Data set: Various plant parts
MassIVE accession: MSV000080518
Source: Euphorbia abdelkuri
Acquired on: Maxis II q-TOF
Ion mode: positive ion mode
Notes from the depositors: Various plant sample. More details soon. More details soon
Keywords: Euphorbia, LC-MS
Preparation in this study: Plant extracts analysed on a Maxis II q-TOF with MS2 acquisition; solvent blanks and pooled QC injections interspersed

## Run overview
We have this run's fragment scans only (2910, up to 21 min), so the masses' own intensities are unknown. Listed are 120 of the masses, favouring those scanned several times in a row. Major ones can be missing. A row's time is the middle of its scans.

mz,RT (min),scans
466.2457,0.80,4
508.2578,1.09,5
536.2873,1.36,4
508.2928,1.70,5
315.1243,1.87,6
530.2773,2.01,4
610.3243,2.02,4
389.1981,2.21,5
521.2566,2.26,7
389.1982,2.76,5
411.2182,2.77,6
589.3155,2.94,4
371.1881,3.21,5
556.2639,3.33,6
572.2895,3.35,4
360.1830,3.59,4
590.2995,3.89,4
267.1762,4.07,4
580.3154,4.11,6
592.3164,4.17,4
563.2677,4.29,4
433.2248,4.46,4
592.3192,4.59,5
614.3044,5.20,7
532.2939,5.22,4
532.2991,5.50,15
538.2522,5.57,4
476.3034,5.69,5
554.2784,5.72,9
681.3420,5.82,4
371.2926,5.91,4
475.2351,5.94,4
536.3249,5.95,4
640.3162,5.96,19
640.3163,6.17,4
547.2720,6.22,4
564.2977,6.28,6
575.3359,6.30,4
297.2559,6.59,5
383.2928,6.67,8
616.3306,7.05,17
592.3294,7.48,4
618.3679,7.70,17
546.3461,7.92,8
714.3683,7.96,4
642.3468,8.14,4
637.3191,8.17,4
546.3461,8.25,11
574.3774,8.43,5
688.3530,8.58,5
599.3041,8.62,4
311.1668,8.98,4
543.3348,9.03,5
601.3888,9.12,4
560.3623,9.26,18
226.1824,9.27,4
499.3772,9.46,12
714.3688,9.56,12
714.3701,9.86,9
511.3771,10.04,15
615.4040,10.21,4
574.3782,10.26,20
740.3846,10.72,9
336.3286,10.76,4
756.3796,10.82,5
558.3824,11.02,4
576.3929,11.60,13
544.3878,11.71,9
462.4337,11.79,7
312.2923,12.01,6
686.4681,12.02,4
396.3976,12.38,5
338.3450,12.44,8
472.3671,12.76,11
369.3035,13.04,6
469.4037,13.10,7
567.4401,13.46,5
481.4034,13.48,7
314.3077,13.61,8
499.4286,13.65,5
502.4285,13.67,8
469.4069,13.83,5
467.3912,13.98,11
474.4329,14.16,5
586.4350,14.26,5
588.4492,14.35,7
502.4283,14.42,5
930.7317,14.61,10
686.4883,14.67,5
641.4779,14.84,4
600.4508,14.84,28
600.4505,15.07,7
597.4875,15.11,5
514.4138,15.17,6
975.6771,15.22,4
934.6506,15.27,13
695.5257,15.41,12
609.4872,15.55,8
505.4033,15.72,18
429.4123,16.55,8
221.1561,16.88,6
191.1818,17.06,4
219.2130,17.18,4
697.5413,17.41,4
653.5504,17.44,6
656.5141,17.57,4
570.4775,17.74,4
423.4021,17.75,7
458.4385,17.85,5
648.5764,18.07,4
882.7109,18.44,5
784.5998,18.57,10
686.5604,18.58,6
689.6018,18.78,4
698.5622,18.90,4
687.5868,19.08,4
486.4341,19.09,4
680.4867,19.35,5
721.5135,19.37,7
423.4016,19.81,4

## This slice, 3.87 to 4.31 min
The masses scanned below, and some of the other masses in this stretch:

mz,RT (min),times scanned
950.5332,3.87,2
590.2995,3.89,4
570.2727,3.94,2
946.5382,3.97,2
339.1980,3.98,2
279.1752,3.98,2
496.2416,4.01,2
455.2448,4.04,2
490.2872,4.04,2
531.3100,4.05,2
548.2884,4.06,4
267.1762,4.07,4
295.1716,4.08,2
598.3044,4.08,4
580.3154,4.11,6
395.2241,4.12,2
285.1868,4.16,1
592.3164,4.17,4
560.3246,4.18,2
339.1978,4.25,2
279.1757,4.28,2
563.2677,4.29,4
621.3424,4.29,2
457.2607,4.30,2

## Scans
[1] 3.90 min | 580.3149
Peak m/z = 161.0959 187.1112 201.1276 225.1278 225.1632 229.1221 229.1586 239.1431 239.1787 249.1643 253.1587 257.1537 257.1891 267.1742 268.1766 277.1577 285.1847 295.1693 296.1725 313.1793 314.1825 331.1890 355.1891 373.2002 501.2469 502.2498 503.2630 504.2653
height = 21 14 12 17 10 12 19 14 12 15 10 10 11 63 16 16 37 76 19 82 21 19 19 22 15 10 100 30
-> C30H46NO10+; most likely C30H42O10 as [M+NH4]+. No structure assigned. Confidence 1.00. Likely class: Prenol lipids.
Annotated peaks: 503.2630: C28H39O8+ loss of C2H7NO2; 501.2469: C28H37O8+; 373.2002: C22H29O5+; 355.1891: C22H27O4+; 331.1890: C20H27O4+; 313.1793: C20H25O3+; 285.1847: C19H25O2+; 277.1577: C20H21O+; 267.1742: C19H23O+; 257.1891: C18H25O+; 257.1537: C17H21O2+; 253.1587: C18H21O+; 249.1643: C19H21+; 239.1787: C18H23+; 239.1431: C17H19O+; 229.1586: C16H21O+; 229.1221: C15H17O2+; 225.1632: C17H21+; 225.1278: C16H17O+; 201.1276: C14H17O+; 187.1112: C13H15O+; 161.0959: C11H13O+

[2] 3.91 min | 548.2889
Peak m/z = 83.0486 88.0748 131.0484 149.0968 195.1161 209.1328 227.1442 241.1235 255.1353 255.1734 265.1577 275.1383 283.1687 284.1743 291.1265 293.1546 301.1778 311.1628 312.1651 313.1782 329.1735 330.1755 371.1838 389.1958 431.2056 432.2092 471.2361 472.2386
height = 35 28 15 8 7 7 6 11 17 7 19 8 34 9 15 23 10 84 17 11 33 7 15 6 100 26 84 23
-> Ion formula C29H42NO9+; adduct and structure open. Confidence 0.98.
Annotated peaks: 471.2361: C27H35O7+ loss of C2H7NO2; 431.2056: C24H31O7+ loss of C5H11NO2; 389.1958: C22H29O6+ loss of C7H13NO3; 371.1838: C22H27O5+ loss of C7H15NO4; 329.1735: C20H25O4+; 313.1782: C20H25O3+; 311.1628: C20H23O3+; 301.1778: C19H25O3+; 293.1546: C20H21O2+; 283.1687: C19H23O2+; 265.1577: C19H21O+; 255.1734: C18H23O+; 255.1353: C17H19O2+; 241.1235: C16H17O2+; 227.1442: C16H19O+; 209.1328: C16H17+; 195.1161: C15H15+; 149.0968: C10H13O+; 131.0484: C9H7O+; 83.0486: C5H7O+

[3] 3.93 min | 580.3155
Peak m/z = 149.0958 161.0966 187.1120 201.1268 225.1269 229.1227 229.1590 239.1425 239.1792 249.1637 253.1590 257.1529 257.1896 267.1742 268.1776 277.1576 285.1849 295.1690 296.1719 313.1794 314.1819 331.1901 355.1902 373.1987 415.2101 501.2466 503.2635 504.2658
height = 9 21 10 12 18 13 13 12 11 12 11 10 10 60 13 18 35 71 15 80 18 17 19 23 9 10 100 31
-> C30H46NO10+; most likely C30H42O10 as [M+NH4]+. No structure assigned. Confidence 1.00. Likely class: Prenol lipids.
Annotated peaks: 503.2635: C28H39O8+ loss of C2H7NO2; 501.2466: C28H37O8+; 415.2101: C24H31O6+ loss of C6H15NO4; 373.1987: C22H29O5+; 355.1902: C22H27O4+; 331.1901: C20H27O4+; 313.1794: C20H25O3+; 285.1849: C19H25O2+; 277.1576: C20H21O+; 267.1742: C19H23O+; 257.1896: C18H25O+; 257.1529: C17H21O2+; 253.1590: C18H21O+; 249.1637: C19H21+; 239.1792: C18H23+; 239.1425: C17H19O+; 229.1590: C16H21O+; 229.1227: C15H17O2+; 225.1269: C16H17O+; 201.1268: C14H17O+; 187.1120: C13H15O+; 161.0966: C11H13O+; 149.0958: C10H13O+

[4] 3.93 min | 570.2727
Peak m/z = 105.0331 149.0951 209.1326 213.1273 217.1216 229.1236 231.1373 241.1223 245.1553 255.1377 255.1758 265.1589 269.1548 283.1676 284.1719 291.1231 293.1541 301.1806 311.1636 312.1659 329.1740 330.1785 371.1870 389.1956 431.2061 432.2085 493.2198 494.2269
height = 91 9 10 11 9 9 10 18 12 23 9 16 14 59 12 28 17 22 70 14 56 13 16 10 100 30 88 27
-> C31H40NO9+; most likely C31H36O9 as [M+NH4]+. No structure assigned. Confidence 1.00.
Annotated peaks: 493.2198: C29H33O7+ loss of C2H7NO2; 431.2061: C24H31O7+ loss of C7H9NO2; 389.1956: C22H29O6+ loss of C9H11NO3; 371.1870: C22H27O5+ loss of C9H13NO4; 329.1740: C20H25O4+; 311.1636: C20H23O3+; 301.1806: C19H25O3+; 293.1541: C20H21O2+; 291.1231: C16H19O5+; 283.1676: C19H23O2+; 269.1548: C18H21O2+; 265.1589: C19H21O+; 255.1758: C18H23O+; 255.1377: C17H19O2+; 245.1553: C16H21O2+; 241.1223: C16H17O2+; 231.1373: C15H19O2+; 229.1236: C15H17O2+; 217.1216: C14H17O2+; 213.1273: C15H17O+; 209.1326: C16H17+; 149.0951: C10H13O+; 105.0331: C7H5O+

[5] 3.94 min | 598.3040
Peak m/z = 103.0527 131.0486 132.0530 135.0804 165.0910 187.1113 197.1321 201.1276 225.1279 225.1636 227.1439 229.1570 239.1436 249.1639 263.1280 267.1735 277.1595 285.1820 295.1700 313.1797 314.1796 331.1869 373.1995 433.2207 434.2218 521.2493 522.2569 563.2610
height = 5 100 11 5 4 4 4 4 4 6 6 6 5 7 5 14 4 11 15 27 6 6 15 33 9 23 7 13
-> C33H44NO9+; most likely C33H40O9 as [M+NH4]+. No structure assigned. Confidence 0.93.
Annotated peaks: 563.2610: C33H39O8+ loss of H2O + NH3; 521.2493: C31H37O7+ loss of C2H7NO2; 433.2207: C24H33O7+ loss of C9H11NO2; 373.1995: C22H29O5+; 331.1869: C20H27O4+; 314.1796: C12H28NO8+; 313.1797: C20H25O3+; 285.1820: C19H25O2+; 277.1595: C20H21O+; 267.1735: C19H23O+; 263.1280: C15H19O4+; 249.1639: C19H21+; 239.1436: C17H19O+; 229.1570: C16H21O+; 227.1439: C16H19O+; 225.1636: C17H21+; 225.1279: C16H17O+; 201.1276: C14H17O+; 197.1321: C15H17+; 187.1113: C13H15O+; 165.0910: C10H13O2+; 135.0804: C9H11O+; 131.0486: C9H7O+; 103.0527: C8H7+

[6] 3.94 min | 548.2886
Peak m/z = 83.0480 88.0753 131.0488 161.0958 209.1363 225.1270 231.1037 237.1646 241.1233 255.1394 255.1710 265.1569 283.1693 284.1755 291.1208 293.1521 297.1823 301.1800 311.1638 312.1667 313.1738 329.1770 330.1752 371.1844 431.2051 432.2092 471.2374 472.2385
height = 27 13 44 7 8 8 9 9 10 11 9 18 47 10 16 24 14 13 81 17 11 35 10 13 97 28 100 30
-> C29H42NO9+; most likely C29H38O9 as [M+NH4]+. No structure assigned. Confidence 0.96.
Annotated peaks: 471.2374: C27H35O7+ loss of C2H7NO2; 431.2051: C24H31O7+ loss of C5H11NO2; 371.1844: C22H27O5+ loss of C7H15NO4; 330.1752: C12H28NO9+; 311.1638: C20H23O3+; 301.1800: C19H25O3+; 297.1823: C20H25O2+; 293.1521: C20H21O2+; 291.1208: C16H19O5+; 283.1693: C19H23O2+; 265.1569: C19H21O+; 255.1710: C18H23O+; 255.1394: C17H19O2+; 241.1233: C16H17O2+; 237.1646: C18H21+; 225.1270: C16H17O+; 209.1363: C9H21O5+; 161.0958: C11H13O+; 131.0488: C9H7O+; 83.0480: C5H7O+
Candidates for C29H38O9 [M+NH4]+, with the chance of each: CC=C(C)C(=O)OC1C(OC(C)=O)C(C)=CC23OC2(CC(C)C3=O)C(=O)C(C)C(OC(C)=O)C2C1C2(C)C (14%); none of these (86%)

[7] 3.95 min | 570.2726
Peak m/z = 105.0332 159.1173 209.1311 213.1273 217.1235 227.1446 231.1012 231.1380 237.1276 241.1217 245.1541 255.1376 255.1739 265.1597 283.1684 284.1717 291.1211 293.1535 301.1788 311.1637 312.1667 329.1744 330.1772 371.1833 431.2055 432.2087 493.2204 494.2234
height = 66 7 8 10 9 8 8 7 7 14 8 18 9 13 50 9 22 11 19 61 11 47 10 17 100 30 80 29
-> C31H40NO9+; most likely C31H36O9 as [M+NH4]+. No structure assigned. Confidence 1.00. Likely class: Prenol lipids.
Annotated peaks: 493.2204: C29H33O7+ loss of C2H7NO2; 431.2055: C24H31O7+ loss of C7H9NO2; 371.1833: C22H27O5+ loss of C9H13NO4; 329.1744: C20H25O4+; 311.1637: C20H23O3+; 301.1788: C19H25O3+; 293.1535: C20H21O2+; 291.1211: C16H19O5+; 283.1684: C19H23O2+; 265.1597: C19H21O+; 255.1739: C18H23O+; 255.1376: C17H19O2+; 245.1541: C16H21O2+; 241.1217: C16H17O2+; 237.1276: C17H17O+; 231.1380: C15H19O2+; 231.1012: C14H15O3+; 227.1446: C16H19O+; 217.1235: C14H17O2+; 213.1273: C15H17O+; 209.1311: C16H17+; 159.1173: C12H15+; 105.0332: C7H5O+

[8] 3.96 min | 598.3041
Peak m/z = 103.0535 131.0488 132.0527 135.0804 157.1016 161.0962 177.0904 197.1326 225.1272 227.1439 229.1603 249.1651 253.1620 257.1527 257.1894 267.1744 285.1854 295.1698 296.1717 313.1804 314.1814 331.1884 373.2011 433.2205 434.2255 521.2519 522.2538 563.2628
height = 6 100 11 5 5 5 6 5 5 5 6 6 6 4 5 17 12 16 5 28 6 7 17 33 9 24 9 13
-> C33H44NO9+; most likely C33H40O9 as [M+NH4]+. No structure assigned. Confidence 0.99.
Annotated peaks: 563.2628: C33H39O8+ loss of H2O + NH3; 521.2519: C31H37O7+ loss of C2H7NO2; 373.2011: C22H29O5+; 331.1884: C20H27O4+; 313.1804: C20H25O3+; 285.1854: C19H25O2+; 267.1744: C19H23O+; 257.1894: C18H25O+; 257.1527: C17H21O2+; 253.1620: C11H25O6+; 249.1651: C19H21+; 229.1603: C16H21O+; 227.1439: C16H19O+; 225.1272: C16H17O+; 197.1326: C15H17+; 177.0904: C11H13O2+; 161.0962: C11H13O+; 157.1016: C12H13+; 135.0804: C9H11O+; 131.0488: C9H7O+; 103.0535: C8H7+

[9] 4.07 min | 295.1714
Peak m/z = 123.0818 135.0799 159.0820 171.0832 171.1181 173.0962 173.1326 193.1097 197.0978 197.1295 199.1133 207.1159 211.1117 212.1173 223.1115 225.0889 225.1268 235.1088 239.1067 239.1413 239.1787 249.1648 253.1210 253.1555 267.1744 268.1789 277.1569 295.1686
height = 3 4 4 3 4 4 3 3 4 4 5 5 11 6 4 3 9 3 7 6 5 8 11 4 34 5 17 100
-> Ion formula C20H23O2+; adduct and structure open. Confidence 0.99.
Annotated peaks: 277.1569: C20H21O+ loss of H2O; 267.1744: C19H23O+ loss of CO; 253.1555: C18H21O+ loss of C2H2O; 253.1210: C17H17O2+ loss of C3H6; 249.1648: C19H21+ loss of CH2O2; 239.1787: C18H23+ loss of C2O2; 239.1413: C17H19O+ loss of C3H4O; 239.1067: C16H15O2+ loss of C4H8; 235.1088: C17H15O+ loss of C3H8O; 225.1268: C16H17O+ loss of C4H6O; 225.0889: C15H13O2+ loss of C5H10; 223.1115: C16H15O+ loss of C4H8O; 211.1117: C15H15O+ loss of C5H8O; 207.1159: C16H15+ loss of C4H8O2; 199.1133: C14H15O+ loss of C6H8O; 197.0978: C14H13O+ loss of C6H10O; 173.1326: C13H17+ loss of C7H6O2; 173.0962: C12H13O+ loss of C8H10O; 171.1181: C13H15+ loss of C7H8O2; 159.0820: C11H11O+ loss of C9H12O; 135.0799: C9H11O+ loss of C11H12O; 123.0818: C8H11O+ loss of C12H12O

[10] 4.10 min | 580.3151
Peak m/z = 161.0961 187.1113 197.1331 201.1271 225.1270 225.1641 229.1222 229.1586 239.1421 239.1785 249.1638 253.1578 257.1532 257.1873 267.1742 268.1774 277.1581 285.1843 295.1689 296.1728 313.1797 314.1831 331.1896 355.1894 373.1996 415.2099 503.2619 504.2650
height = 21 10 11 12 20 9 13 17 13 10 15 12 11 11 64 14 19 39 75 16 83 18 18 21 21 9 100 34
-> C30H46NO10+; most likely C30H42O10 as [M+NH4]+. No structure assigned. Confidence 1.00.
Annotated peaks: 503.2619: C28H39O8+ loss of C2H7NO2; 415.2099: C24H31O6+ loss of C6H15NO4; 373.1996: C22H29O5+; 355.1894: C22H27O4+; 331.1896: C20H27O4+; 313.1797: C20H25O3+; 285.1843: C19H25O2+; 277.1581: C20H21O+; 267.1742: C19H23O+; 257.1873: C18H25O+; 257.1532: C17H21O2+; 253.1578: C18H21O+; 249.1638: C19H21+; 239.1785: C18H23+; 239.1421: C17H19O+; 229.1586: C16H21O+; 229.1222: C15H17O2+; 225.1641: C17H21+; 225.1270: C16H17O+; 201.1271: C14H17O+; 197.1331: C15H17+; 187.1113: C13H15O+; 161.0961: C11H13O+

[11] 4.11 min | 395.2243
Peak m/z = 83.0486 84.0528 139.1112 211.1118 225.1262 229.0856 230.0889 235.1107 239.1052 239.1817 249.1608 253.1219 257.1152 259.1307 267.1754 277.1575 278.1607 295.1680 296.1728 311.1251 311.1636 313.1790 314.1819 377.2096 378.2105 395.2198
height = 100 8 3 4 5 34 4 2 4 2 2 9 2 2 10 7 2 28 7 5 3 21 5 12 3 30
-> Ion formula C25H31O4+; adduct and structure open. Confidence 1.00.
Annotated peaks: 395.2198: precursor; 377.2096: C25H29O3+ loss of H2O; 313.1790: C20H25O3+ loss of C5H6O; 311.1251: C19H19O4+ loss of C6H12; 277.1575: C20H21O+ loss of C5H10O3; 267.1754: C19H23O+ loss of C6H8O3; 253.1219: C17H17O2+ loss of C8H14O2; 239.1052: C16H15O2+ loss of C9H16O2; 229.0856: C14H13O3+ loss of C11H18O; 225.1262: C16H17O+ loss of C9H14O3; 211.1118: C15H15O+ loss of C10H16O3; 83.0486: C5H7O+

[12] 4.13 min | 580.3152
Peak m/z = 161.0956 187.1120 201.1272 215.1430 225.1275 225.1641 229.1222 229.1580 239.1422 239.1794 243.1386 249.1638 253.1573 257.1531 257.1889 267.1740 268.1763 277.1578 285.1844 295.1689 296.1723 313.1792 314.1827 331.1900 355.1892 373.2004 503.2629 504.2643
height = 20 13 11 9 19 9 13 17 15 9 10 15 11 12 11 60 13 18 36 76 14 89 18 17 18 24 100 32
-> C30H46NO10+; most likely C30H42O10 as [M+NH4]+. No structure assigned. Confidence 1.00.
Annotated peaks: 503.2629: C28H39O8+ loss of C2H7NO2; 373.2004: C22H29O5+; 355.1892: C22H27O4+; 331.1900: C20H27O4+; 313.1792: C20H25O3+; 285.1844: C19H25O2+; 277.1578: C20H21O+; 267.1740: C19H23O+; 257.1889: C18H25O+; 257.1531: C17H21O2+; 253.1573: C18H21O+; 249.1638: C19H21+; 243.1386: C16H19O2+; 239.1794: C18H23+; 239.1422: C17H19O+; 229.1580: C16H21O+; 229.1222: C15H17O2+; 225.1641: C17H21+; 225.1275: C16H17O+; 215.1430: C15H19O+; 201.1272: C14H17O+; 187.1120: C13H15O+; 161.0956: C11H13O+

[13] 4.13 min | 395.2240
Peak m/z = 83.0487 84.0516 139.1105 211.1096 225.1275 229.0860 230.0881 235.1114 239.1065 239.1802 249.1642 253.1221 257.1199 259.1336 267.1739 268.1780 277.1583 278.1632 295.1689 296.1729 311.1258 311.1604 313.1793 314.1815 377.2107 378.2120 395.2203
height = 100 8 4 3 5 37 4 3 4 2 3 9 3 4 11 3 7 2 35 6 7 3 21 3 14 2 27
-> Ion formula C25H31O4+; adduct and structure open. Confidence 1.00.
Annotated peaks: 395.2203: precursor; 377.2107: C25H29O3+ loss of H2O; 313.1793: C20H25O3+ loss of C5H6O; 311.1258: C19H19O4+ loss of C6H12; 277.1583: C20H21O+ loss of C5H10O3; 267.1739: C19H23O+ loss of C6H8O3; 253.1221: C17H17O2+ loss of C8H14O2; 229.0860: C14H13O3+ loss of C11H18O; 225.1275: C16H17O+ loss of C9H14O3; 83.0487: C5H7O+

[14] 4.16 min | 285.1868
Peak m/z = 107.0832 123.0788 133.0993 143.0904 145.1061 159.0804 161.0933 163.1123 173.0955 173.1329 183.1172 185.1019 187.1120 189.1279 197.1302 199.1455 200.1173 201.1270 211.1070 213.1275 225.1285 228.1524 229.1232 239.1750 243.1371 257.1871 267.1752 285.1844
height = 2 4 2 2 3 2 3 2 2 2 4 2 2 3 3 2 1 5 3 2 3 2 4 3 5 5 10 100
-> Tentative composition C19H25O2+. Confidence 0.87.
Annotated peaks: 285.1844: precursor; 267.1752: C19H23O+ loss of H2O; 257.1871: C18H25O+ loss of CO; 243.1371: C16H19O2+ loss of C3H6; 229.1232: C15H17O2+ loss of C4H8; 225.1285: C16H17O+ loss of C3H8O; 213.1275: C15H17O+ loss of C4H8O; 201.1270: C14H17O+ loss of C5H8O; 199.1455: C15H19+ loss of C4H6O2; 197.1302: C15H17+ loss of C4H8O2; 189.1279: C13H17O+ loss of C6H8O; 187.1120: C13H15O+ loss of C6H10O; 183.1172: C14H15+ loss of C5H10O2; 173.1329: C13H17+ loss of C6H8O2; 173.0955: C12H13O+ loss of C7H12O; 163.1123: C11H15O+ loss of C8H10O; 159.0804: C11H11O+ loss of C8H14O; 133.0993: C10H13+ loss of C9H12O2; 123.0788: C8H11O+ loss of C11H14O
Candidates for C19H24O2 [M+H]+, with the chance of each: androst-4,9(11)-dien-3,17-dione, CC12CCC(=O)C=C1CCC1C2=CCC2(C)C(=O)CCC12 (10%); Methyltrienolone, CC1(O)CCC2C3CCC4=CC(=O)CCC4=C3C=CC21C (5%); CC12CCC3=C4CCC(=O)C=C4CCC3C1CCC2C=O (4%); none of these (81%)

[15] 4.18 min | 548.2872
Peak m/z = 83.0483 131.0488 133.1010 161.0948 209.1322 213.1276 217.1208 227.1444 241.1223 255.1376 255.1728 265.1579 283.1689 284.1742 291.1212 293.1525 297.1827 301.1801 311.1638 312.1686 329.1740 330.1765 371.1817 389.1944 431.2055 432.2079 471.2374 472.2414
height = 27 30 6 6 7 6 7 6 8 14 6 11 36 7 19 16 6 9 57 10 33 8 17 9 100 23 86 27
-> C29H42NO9+; most likely C29H38O9 as [M+NH4]+. No structure assigned. Confidence 0.97.
Annotated peaks: 471.2374: C27H35O7+ loss of C2H7NO2; 431.2055: C24H31O7+ loss of C5H11NO2; 389.1944: C22H29O6+ loss of C7H13NO3; 371.1817: C22H27O5+ loss of C7H15NO4; 329.1740: C20H25O4+; 311.1638: C20H23O3+; 301.1801: C19H25O3+; 297.1827: C20H25O2+; 293.1525: C20H21O2+; 291.1212: C16H19O5+; 283.1689: C19H23O2+; 265.1579: C19H21O+; 255.1728: C18H23O+; 255.1376: C17H19O2+; 241.1223: C16H17O2+; 227.1444: C16H19O+; 217.1208: C14H17O2+; 213.1276: C15H17O+; 209.1322: C16H17+; 161.0948: C11H13O+; 133.1010: C10H13+; 131.0488: C9H7O+; 83.0483: C5H7O+
Candidates for C29H38O9 [M+NH4]+, with the chance of each: CC=C(C)C(=O)OC1C(OC(C)=O)C(C)=CC23OC2(CC(C)C3=O)C(=O)C(C)C(OC(C)=O)C2C1C2(C)C (14%); none of these (86%)

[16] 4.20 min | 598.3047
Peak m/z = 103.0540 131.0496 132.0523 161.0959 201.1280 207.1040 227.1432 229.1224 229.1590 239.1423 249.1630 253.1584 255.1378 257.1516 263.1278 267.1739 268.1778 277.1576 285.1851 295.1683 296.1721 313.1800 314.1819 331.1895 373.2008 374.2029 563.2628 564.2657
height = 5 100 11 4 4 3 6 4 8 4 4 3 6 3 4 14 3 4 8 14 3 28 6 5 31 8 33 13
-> C33H44NO9+; most likely C33H40O9 as [M+NH4]+. No structure assigned. Confidence 0.97.
Annotated peaks: 563.2628: C33H39O8+ loss of H2O + NH3; 373.2008: C22H29O5+; 331.1895: C20H27O4+; 313.1800: C20H25O3+; 285.1851: C19H25O2+; 267.1739: C19H23O+; 255.1378: C17H19O2+; 239.1423: C17H19O+; 229.1590: C16H21O+; 229.1224: C15H17O2+; 227.1432: C16H19O+; 201.1280: C14H17O+; 131.0496: C9H7O+; 103.0540: C8H7+

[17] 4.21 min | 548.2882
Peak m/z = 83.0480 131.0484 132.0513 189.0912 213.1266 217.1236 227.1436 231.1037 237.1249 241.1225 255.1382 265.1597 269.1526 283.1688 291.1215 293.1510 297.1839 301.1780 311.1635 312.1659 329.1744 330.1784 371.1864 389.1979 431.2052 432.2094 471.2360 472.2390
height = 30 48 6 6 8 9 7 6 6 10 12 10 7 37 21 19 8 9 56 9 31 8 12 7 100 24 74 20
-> C29H42NO9+; most likely C29H38O9 as [M+NH4]+. No structure assigned. Confidence 0.96.
Annotated peaks: 471.2360: C27H35O7+ loss of C2H7NO2; 431.2052: C24H31O7+ loss of C5H11NO2; 389.1979: C22H29O6+ loss of C7H13NO3; 371.1864: C22H27O5+ loss of C7H15NO4; 329.1744: C20H25O4+; 311.1635: C20H23O3+; 301.1780: C19H25O3+; 297.1839: C20H25O2+; 293.1510: C20H21O2+; 291.1215: C16H19O5+; 283.1688: C19H23O2+; 269.1526: C18H21O2+; 265.1597: C19H21O+; 255.1382: C17H19O2+; 241.1225: C16H17O2+; 237.1249: C17H17O+; 227.1436: C16H19O+; 217.1236: C14H17O2+; 213.1266: C15H17O+; 189.0912: C12H13O2+; 131.0484: C9H7O+; 83.0480: C5H7O+
Candidates for C29H38O9 [M+NH4]+, with the chance of each: CC=C(C)C(=O)OC1C(OC(C)=O)C(C)=CC23OC2(CC(C)C3=O)C(=O)C(C)C(OC(C)=O)C2C1C2(C)C (14%); none of these (86%)

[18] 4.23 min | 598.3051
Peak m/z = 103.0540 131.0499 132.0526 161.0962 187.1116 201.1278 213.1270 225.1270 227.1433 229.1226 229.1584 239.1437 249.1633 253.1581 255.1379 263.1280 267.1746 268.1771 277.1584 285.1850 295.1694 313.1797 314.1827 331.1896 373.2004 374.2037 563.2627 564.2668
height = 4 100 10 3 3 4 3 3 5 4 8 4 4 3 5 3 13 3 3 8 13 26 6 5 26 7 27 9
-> C33H44NO9+; most likely C33H40O9 as [M+NH4]+. No structure assigned. Confidence 0.97.
Annotated peaks: 563.2627: C33H39O8+ loss of H2O + NH3; 373.2004: C22H29O5+; 331.1896: C20H27O4+; 313.1797: C20H25O3+; 285.1850: C19H25O2+; 267.1746: C19H23O+; 255.1379: C17H19O2+; 239.1437: C17H19O+; 229.1584: C16H21O+; 229.1226: C15H17O2+; 227.1433: C16H19O+; 201.1278: C14H17O+; 131.0499: C9H7O+

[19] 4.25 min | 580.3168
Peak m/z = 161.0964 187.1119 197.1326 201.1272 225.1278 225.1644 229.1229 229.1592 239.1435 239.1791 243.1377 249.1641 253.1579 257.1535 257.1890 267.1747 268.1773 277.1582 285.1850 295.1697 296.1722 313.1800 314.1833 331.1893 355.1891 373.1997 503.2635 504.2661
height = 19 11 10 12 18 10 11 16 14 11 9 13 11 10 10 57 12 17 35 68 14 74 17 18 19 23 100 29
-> C30H46NO10+; most likely C30H42O10 as [M+NH4]+. No structure assigned. Confidence 1.00. Likely class: Prenol lipids.
Annotated peaks: 503.2635: C28H39O8+ loss of C2H7NO2; 373.1997: C22H29O5+; 355.1891: C22H27O4+; 331.1893: C20H27O4+; 313.1800: C20H25O3+; 285.1850: C19H25O2+; 277.1582: C20H21O+; 267.1747: C19H23O+; 257.1890: C18H25O+; 257.1535: C17H21O2+; 253.1579: C18H21O+; 249.1641: C19H21+; 243.1377: C16H19O2+; 239.1791: C18H23+; 239.1435: C17H19O+; 229.1592: C16H21O+; 229.1229: C15H17O2+; 225.1644: C17H21+; 225.1278: C16H17O+; 201.1272: C14H17O+; 197.1326: C15H17+; 187.1119: C13H15O+; 161.0964: C11H13O+

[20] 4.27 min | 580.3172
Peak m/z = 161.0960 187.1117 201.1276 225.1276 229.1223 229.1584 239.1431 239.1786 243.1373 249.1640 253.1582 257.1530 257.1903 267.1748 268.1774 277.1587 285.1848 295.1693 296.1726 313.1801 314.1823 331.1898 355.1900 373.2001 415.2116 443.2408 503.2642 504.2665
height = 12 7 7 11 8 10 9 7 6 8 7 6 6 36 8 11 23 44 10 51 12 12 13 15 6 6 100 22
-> C30H46NO10+; most likely C30H42O10 as [M+NH4]+. No structure assigned. Confidence 1.00. Likely class: Prenol lipids.
Annotated peaks: 503.2642: C28H39O8+ loss of C2H7NO2; 443.2408: C26H35O6+ loss of C4H11NO4; 415.2116: C24H31O6+ loss of C6H15NO4; 373.2001: C22H29O5+; 355.1900: C22H27O4+; 331.1898: C20H27O4+; 313.1801: C20H25O3+; 285.1848: C19H25O2+; 277.1587: C20H21O+; 267.1748: C19H23O+; 257.1903: C18H25O+; 257.1530: C17H21O2+; 253.1582: C18H21O+; 249.1640: C19H21+; 243.1373: C16H19O2+; 239.1786: C18H23+; 239.1431: C17H19O+; 229.1584: C16H21O+; 229.1223: C15H17O2+; 225.1276: C16H17O+; 201.1276: C14H17O+; 187.1117: C13H15O+; 161.0960: C11H13O+

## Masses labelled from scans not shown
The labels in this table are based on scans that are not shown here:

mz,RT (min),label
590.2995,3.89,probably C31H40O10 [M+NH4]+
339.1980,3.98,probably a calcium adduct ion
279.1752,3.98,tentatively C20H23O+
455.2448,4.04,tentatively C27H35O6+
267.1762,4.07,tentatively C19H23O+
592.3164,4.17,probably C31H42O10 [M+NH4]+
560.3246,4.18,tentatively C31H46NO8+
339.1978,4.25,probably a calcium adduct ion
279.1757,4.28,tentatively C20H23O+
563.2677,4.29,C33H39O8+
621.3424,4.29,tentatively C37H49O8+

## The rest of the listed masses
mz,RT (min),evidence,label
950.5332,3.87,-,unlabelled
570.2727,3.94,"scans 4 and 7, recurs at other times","probably C31H36O9 [M+NH4]+ (perhaps background, or a peak's tail)"
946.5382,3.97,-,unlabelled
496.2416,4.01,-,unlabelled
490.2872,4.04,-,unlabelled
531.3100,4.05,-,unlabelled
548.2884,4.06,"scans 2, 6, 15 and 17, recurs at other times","probably C29H38O9 [M+NH4]+ (perhaps background, or a peak's tail)"
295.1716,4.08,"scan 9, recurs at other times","C20H23O2+ (perhaps background, or a peak's tail)"
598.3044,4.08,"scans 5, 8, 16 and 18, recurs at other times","probably C33H40O9 [M+NH4]+ (perhaps background, or a peak's tail)"
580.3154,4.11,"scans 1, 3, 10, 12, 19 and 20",probably C30H42O10 [M+NH4]+
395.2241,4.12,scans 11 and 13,C25H31O4+
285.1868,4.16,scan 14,tentatively C19H25O2+
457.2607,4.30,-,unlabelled